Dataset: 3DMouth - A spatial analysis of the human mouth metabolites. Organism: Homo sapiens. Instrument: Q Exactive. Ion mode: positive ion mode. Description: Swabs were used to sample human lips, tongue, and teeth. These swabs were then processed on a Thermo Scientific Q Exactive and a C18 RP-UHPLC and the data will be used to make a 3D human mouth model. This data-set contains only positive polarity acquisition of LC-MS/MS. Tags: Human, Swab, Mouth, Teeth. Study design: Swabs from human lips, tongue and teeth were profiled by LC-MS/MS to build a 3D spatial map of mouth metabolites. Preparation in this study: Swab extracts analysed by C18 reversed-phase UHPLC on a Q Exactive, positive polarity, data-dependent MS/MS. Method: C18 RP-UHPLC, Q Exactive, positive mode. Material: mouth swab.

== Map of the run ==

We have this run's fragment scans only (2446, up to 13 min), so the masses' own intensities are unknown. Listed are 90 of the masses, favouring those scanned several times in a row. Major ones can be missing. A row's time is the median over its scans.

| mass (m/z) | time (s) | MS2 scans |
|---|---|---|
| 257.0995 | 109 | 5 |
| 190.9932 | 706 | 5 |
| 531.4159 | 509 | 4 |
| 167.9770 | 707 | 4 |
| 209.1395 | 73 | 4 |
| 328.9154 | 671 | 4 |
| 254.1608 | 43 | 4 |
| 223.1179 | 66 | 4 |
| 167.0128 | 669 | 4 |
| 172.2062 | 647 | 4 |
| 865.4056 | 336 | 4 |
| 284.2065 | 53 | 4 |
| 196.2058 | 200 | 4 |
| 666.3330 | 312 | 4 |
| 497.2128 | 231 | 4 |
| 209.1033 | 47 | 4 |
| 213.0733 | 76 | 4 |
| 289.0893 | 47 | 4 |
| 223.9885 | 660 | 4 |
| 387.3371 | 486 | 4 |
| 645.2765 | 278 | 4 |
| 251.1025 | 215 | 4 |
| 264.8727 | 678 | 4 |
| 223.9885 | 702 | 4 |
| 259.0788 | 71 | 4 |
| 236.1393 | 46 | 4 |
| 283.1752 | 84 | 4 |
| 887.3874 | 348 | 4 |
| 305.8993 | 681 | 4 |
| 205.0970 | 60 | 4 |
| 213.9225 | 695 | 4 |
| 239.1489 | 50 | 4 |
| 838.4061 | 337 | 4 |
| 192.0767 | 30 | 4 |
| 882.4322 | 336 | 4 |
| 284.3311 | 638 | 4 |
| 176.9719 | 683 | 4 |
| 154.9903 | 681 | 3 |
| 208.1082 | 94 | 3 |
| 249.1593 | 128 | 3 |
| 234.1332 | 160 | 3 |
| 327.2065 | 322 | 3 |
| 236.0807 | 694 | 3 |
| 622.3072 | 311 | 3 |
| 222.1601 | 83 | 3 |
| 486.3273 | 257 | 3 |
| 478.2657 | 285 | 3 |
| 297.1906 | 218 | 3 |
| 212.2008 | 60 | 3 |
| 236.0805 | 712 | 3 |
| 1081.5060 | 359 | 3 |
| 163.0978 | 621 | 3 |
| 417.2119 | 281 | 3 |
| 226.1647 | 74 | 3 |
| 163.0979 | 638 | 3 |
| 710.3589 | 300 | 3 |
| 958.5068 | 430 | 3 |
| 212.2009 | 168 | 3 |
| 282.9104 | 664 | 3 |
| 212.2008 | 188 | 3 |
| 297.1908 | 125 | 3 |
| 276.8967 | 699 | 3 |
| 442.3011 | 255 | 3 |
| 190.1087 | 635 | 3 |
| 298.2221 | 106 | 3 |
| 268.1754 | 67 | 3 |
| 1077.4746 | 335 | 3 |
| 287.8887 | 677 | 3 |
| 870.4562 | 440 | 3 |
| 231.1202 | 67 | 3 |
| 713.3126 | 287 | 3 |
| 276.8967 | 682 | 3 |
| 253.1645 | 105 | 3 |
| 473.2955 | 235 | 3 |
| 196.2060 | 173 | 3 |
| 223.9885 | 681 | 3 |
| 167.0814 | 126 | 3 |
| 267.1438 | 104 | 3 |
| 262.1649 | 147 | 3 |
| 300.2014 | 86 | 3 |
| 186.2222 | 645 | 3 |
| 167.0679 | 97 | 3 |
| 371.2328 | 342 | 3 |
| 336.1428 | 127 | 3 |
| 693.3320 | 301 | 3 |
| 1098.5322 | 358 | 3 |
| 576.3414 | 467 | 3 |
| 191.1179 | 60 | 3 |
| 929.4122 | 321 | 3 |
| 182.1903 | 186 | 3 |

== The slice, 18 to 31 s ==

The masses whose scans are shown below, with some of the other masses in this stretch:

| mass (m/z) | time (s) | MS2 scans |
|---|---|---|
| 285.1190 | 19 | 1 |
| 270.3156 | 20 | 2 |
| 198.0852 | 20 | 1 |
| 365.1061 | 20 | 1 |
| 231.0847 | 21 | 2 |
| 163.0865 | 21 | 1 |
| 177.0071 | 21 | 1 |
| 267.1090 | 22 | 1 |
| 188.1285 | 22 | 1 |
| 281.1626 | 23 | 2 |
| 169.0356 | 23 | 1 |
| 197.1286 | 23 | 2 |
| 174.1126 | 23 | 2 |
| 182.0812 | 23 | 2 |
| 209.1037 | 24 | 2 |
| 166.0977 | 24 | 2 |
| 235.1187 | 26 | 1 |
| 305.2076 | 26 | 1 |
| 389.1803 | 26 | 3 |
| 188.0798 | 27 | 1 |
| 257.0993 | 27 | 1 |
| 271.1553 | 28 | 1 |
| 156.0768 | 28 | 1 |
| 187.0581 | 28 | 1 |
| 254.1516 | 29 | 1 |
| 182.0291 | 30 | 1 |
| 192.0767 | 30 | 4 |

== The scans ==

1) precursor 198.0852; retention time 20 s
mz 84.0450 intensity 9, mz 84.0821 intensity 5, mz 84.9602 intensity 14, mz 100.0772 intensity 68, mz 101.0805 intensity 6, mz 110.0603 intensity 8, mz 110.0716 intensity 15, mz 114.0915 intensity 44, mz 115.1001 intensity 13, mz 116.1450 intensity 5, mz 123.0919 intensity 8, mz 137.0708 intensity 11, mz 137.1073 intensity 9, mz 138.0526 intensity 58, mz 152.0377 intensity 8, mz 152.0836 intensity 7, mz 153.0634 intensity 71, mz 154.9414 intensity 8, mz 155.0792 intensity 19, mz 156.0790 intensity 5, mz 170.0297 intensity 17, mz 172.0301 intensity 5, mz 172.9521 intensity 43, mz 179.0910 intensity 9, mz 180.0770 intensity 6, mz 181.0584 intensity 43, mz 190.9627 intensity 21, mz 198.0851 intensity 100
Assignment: Losses from the precursor: NH3 to 181.0584, CH3NO to 153.0634. Likely formula C6H13N3O3 ([M+Na]+, ion C6H13N3NaO3+). Class: Carboxylic acids and derivatives.
Structure candidates for C6H13N3O3 [M+Na]+, most likely first:
32% Citrulline, NC(=O)NCCCC(N)C(=O)O
68% other

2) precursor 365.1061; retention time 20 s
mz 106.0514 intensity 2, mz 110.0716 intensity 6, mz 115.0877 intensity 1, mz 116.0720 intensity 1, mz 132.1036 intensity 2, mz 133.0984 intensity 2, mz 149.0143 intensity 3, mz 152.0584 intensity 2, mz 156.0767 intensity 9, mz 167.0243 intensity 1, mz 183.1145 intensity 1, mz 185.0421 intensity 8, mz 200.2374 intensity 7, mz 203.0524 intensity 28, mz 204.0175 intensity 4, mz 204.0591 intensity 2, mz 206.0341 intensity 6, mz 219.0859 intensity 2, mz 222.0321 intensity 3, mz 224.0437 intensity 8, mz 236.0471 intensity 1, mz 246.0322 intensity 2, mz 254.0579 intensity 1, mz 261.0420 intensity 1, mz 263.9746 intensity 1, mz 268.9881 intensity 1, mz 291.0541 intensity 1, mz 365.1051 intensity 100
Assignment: Losses from the precursor: C6H10O5 to 203.0524, C6H12O6 to 185.0421. Ion formula probably C12H22NaO11+.

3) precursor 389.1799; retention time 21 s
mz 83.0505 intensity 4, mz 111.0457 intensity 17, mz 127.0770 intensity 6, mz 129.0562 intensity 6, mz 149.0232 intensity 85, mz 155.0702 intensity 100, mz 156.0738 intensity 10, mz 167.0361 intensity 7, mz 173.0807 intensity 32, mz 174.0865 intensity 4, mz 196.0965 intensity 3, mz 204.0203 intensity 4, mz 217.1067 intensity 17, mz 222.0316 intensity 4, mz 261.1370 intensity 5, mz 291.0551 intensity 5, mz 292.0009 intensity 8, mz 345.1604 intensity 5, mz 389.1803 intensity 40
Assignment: [M+H]+ of C18H28O9; best candidate, uncertain: 1,4,7,14,17-pentaoxacyclotricosane-8,13,18,23-tetrone, O=C1CCCCC(=O)OCCOC(=O)CCCCC(=O)OCCOCCO1.
Structure candidates for C18H28O9 [M+H]+, most likely first:
63% 1,4,7,14,17-pentaoxacyclotricosane-8,13,18,23-tetrone, O=C1CCCCC(=O)OCCOC(=O)CCCCC(=O)OCCOCCO1
37% other

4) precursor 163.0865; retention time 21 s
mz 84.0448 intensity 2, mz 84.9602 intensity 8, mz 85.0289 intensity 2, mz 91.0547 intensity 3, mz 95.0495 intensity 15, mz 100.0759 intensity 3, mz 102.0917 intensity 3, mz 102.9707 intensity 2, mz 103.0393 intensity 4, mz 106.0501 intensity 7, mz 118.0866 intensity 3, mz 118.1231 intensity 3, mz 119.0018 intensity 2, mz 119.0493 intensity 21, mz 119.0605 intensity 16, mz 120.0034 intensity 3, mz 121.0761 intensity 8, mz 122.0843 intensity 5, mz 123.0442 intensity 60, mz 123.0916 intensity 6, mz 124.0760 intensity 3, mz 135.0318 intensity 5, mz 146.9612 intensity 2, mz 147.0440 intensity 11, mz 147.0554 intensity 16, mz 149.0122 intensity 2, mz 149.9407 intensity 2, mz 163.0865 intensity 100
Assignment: Losses from the precursor: C2H2O to 121.0761. Likely formula C9H10N2O ([M+H]+, ion C9H11N2O+).

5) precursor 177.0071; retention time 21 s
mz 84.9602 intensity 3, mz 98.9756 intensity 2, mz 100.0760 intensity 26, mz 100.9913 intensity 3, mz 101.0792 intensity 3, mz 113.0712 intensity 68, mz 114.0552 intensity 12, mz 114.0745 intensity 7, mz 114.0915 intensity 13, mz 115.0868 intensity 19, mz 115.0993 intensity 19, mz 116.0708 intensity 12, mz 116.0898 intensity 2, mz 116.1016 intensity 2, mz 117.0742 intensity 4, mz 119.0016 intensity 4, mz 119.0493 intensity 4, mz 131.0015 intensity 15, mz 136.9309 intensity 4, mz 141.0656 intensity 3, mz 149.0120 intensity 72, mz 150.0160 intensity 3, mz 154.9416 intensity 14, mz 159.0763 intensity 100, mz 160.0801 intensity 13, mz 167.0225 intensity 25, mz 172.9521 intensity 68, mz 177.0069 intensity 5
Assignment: Likely metal adduct ion.

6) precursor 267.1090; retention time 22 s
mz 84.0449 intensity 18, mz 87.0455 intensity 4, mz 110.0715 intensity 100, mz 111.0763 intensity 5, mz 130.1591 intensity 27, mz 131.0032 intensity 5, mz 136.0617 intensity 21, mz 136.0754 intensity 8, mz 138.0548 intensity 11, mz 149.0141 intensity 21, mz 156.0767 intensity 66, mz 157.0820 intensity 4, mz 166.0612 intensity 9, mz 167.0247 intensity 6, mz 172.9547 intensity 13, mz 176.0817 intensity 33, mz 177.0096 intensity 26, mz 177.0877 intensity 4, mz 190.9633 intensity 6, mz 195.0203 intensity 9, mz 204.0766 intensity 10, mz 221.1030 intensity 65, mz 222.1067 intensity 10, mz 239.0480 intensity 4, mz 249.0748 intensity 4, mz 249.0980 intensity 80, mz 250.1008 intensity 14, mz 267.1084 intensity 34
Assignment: Losses from the precursor: H2O to 249.0980, CH2O2 to 221.1030. [M+H]+ of C11H14N4O4; a weak lead is O=C1CCC(C(=O)NC(Cc2cnc[nH]2)C(=O)O)N1 or something close to it. Class: Carboxylic acids and derivatives.
Structure candidates for C11H14N4O4 [M+H]+, most likely first:
36% O=C1CCC(C(=O)NC(Cc2cnc[nH]2)C(=O)O)N1
64% other

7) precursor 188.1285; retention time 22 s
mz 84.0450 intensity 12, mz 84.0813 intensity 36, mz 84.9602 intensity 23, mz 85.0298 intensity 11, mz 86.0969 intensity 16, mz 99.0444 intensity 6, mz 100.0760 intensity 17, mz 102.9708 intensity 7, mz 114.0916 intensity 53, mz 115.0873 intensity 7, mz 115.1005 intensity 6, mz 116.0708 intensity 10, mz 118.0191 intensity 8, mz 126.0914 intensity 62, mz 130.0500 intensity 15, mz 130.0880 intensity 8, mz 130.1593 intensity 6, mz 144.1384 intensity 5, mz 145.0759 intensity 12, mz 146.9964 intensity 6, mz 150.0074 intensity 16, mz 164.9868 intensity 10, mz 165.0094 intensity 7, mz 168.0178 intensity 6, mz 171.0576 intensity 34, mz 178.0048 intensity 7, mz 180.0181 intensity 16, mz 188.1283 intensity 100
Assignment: Likely formula C9H17NO3 ([M+H]+, ion C9H18NO3+).

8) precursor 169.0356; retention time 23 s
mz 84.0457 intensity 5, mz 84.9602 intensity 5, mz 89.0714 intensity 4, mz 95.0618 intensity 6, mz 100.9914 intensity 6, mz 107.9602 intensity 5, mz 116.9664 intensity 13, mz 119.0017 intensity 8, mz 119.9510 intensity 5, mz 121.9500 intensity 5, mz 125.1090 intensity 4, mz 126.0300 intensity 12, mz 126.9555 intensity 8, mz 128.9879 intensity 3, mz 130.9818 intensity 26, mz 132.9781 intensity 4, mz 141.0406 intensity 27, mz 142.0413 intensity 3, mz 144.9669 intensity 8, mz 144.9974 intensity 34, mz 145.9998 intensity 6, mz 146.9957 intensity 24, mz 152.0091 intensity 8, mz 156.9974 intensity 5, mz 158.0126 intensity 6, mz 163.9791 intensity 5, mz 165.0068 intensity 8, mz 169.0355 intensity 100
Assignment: Losses from the precursor: NH3 to 152.0091, CO to 141.0406, HNCO to 126.0300. Ion formula C5H5N4O3+; adduct and structure open.

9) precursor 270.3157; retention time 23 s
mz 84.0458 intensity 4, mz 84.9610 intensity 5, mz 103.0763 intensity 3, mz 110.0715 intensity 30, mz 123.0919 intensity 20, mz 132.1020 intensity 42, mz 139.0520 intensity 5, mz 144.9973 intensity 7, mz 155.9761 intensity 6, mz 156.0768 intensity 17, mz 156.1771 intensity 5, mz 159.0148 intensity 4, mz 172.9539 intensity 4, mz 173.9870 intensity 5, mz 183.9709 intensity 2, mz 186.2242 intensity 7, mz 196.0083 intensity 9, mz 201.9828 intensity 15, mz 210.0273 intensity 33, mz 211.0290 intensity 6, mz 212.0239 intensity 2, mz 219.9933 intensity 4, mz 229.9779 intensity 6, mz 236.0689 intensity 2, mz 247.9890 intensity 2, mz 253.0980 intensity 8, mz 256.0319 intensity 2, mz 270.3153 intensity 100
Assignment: Ion formula probably C18H40N+. This scan alone may not settle the call. Much of the strong signal is not assigned to this ion.

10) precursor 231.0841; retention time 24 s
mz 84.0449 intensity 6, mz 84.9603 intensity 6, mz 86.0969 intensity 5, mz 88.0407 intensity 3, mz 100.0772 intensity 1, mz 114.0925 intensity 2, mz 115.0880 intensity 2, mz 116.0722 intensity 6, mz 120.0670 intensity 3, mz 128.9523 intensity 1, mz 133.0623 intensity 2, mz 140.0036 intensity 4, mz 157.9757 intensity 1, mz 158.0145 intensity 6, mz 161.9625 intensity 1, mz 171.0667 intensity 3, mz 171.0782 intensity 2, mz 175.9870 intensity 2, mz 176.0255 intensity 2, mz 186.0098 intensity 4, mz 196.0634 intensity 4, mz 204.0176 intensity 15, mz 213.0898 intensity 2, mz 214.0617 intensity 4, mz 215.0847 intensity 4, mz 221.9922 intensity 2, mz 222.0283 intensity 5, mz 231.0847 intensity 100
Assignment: Ion formula probably C9H12N4NaO2+. This ion alone may not settle the call.

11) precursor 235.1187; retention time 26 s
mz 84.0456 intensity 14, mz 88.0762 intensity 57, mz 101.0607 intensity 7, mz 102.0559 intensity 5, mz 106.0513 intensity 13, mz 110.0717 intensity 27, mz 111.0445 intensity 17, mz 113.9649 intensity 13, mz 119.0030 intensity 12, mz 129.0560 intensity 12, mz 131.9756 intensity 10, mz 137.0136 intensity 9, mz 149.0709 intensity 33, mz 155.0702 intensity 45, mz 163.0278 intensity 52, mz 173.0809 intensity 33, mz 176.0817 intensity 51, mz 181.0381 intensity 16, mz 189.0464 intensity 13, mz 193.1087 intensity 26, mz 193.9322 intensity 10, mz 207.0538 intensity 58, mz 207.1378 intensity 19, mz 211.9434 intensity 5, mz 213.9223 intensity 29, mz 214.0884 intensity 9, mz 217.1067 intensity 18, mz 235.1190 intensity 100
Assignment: Losses from the precursor: C2H2O to 193.1087. Likely formula C10H18O6 ([M+H]+, ion C10H19O6+). Much of the strong signal is not assigned to this ion.

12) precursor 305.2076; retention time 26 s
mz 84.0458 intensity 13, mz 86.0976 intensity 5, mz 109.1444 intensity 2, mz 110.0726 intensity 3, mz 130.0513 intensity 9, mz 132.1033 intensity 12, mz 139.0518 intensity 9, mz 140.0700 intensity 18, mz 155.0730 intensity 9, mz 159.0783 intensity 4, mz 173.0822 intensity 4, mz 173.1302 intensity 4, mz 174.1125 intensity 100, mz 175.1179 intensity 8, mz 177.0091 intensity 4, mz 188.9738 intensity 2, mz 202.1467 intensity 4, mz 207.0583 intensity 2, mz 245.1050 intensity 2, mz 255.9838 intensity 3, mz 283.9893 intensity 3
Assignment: Ion formula probably C14H29N2O5+.

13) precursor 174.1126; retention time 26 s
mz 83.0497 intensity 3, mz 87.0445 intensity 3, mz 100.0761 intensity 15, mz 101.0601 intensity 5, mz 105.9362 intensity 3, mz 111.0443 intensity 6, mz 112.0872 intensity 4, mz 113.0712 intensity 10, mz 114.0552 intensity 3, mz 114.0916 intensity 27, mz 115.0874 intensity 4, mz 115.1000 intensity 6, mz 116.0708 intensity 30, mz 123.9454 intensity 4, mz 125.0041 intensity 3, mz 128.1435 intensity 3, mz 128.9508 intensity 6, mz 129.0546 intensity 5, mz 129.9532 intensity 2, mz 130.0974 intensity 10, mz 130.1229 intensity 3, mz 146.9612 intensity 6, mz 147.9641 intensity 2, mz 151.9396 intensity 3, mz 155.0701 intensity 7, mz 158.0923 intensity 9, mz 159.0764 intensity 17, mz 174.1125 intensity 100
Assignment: Losses from the precursor: C2H7N to 129.0546, C2H4O2 to 114.0916. Ion formula C8H16NO3+; adduct and structure open. This scan alone may not settle the call.

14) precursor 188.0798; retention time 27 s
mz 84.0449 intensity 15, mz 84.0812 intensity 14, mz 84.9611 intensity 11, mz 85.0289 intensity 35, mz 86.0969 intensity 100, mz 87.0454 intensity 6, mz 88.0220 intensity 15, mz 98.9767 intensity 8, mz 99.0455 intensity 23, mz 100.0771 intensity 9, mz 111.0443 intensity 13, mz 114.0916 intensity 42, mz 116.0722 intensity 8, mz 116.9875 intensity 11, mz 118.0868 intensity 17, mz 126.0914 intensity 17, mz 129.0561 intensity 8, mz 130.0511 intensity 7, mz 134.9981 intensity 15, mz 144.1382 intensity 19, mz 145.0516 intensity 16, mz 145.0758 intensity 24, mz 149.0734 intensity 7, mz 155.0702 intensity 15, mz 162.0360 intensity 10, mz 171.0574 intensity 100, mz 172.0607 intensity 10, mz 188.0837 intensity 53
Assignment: Ion formula probably C10H10N3O+. This scan alone may not settle the call. Much of the strong signal is not assigned to this ion.

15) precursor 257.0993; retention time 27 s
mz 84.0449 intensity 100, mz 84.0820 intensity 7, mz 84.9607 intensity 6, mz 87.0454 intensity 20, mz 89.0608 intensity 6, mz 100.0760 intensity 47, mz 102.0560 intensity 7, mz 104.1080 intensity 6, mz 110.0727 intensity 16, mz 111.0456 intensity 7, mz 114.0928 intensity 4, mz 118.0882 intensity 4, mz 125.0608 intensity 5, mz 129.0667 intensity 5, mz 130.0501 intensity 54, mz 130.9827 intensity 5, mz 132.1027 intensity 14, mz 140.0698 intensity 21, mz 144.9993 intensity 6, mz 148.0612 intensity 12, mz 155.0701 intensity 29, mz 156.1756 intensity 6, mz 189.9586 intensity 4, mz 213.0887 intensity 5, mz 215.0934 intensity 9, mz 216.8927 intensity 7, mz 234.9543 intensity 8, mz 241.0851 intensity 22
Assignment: Appears at about the same time as scan 11, and together they fit one molecule, C10H18O6, as [M+H]+ there and [M+Na]+ here. Without that clue: Small ions: 111.0456 C6H7O2+, 89.0608 C4H9O2+, 87.0454 C4H7O2+, 84.0449 C4H6NO+. Possible markers: 84.0449 (glutamate or glutamine fragment). No formula scored well. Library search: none.

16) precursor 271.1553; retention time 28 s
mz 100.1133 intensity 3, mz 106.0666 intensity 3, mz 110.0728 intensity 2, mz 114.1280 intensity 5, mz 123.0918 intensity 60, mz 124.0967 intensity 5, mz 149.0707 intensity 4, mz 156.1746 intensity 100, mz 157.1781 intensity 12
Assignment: Ion formula probably C15H19N4O+. Much of the strong signal is not assigned to this ion.

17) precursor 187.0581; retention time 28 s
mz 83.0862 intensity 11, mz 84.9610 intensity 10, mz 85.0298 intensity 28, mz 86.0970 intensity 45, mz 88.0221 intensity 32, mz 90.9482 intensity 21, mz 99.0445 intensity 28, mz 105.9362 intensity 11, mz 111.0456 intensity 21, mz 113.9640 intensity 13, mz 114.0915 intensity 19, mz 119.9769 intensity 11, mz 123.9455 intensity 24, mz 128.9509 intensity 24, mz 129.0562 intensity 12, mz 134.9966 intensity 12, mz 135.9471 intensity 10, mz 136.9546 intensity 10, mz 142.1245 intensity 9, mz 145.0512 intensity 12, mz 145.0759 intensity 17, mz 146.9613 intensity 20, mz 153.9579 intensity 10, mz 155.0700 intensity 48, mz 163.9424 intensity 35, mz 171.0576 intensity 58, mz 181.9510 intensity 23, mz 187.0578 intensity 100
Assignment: No formula scored well. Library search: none.

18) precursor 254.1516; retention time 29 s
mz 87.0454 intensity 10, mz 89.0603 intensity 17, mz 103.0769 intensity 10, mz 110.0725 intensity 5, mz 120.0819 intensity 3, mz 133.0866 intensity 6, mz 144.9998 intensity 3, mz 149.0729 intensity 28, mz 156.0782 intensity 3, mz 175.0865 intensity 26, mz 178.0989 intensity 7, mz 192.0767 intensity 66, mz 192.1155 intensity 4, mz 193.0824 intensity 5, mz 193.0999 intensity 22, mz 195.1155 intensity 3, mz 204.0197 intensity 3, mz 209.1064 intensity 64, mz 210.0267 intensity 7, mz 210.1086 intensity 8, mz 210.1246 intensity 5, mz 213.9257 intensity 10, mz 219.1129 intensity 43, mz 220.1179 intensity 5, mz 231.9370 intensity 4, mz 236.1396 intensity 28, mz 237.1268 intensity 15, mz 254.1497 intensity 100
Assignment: Losses from the precursor: NH3 to 237.1268. Small ions: 103.0769 C5H11O2+, 89.0603 C4H9O2+, 87.0454 C4H7O2+. Possible markers: 89.0603 (polyethylene glycol unit). Ranked ion formulas (unconfirmed): C12H20N3O3+, score 0.63. The first would be C12H19N3O3 as [M+H]+. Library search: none.

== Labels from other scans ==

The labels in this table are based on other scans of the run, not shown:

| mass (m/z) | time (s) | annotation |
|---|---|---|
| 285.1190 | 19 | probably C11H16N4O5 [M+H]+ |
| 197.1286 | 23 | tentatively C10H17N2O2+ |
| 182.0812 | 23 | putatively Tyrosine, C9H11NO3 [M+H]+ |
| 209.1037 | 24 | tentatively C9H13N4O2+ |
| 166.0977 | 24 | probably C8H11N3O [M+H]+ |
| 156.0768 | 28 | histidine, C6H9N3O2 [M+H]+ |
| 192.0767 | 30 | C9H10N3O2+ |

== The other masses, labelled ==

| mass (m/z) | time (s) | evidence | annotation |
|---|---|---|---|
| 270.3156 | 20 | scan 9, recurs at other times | tentatively C18H40N+ (the spectrum may be mixed) (perhaps background, or a peak's tail) |
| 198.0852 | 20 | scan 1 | probably C6H13N3O3 [M+Na]+ |
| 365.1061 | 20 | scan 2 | tentatively C12H22NaO11+ |
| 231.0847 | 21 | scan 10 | tentatively C9H12N4NaO2+ |
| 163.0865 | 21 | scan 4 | probably C9H10N2O [M+H]+ |
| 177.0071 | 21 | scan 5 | probably a metal adduct ion |
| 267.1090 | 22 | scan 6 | tentatively O=C1CCC(C(=O)NC(Cc2cnc[nH]2)C(=O)O)N1 or an isomer, C11H14N4O4 [M+H]+ |
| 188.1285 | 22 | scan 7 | probably C9H17NO3 [M+H]+ |
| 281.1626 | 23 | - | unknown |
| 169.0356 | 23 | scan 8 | probably C5H5N4O3+ |
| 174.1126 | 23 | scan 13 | probably C8H16NO3+ |
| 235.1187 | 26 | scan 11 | probably C10H18O6 [M+H]+ (the spectrum may be mixed) |
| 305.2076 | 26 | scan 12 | tentatively C14H29N2O5+ |
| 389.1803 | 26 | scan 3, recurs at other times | tentatively 1,4,7,14,17-pentaoxacyclotricosane-8,13,18,23-tetrone, C18H28O9 [M+H]+, usually a lab contaminant (perhaps background, or a peak's tail) |
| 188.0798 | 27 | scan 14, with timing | tentatively C10H10N3O+ (the spectrum may be mixed), though it may just be [M+Na]+ of the molecule that gives 166.0977 (C8H11N3O) |
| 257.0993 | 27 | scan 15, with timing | probably [M+Na]+ of the molecule that gives 235.1187 (C10H18O6) |
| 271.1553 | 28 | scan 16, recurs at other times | tentatively C15H19N4O+ (the spectrum may be mixed) (perhaps background, or a peak's tail) |
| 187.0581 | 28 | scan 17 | unknown |
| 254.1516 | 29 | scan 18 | unknown |
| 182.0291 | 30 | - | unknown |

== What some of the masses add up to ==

- At 26 s, 2 masses probably come from one molecule, C10H18O6: 235.1187 [M+H]+ and 257.0993 [M+Na]+.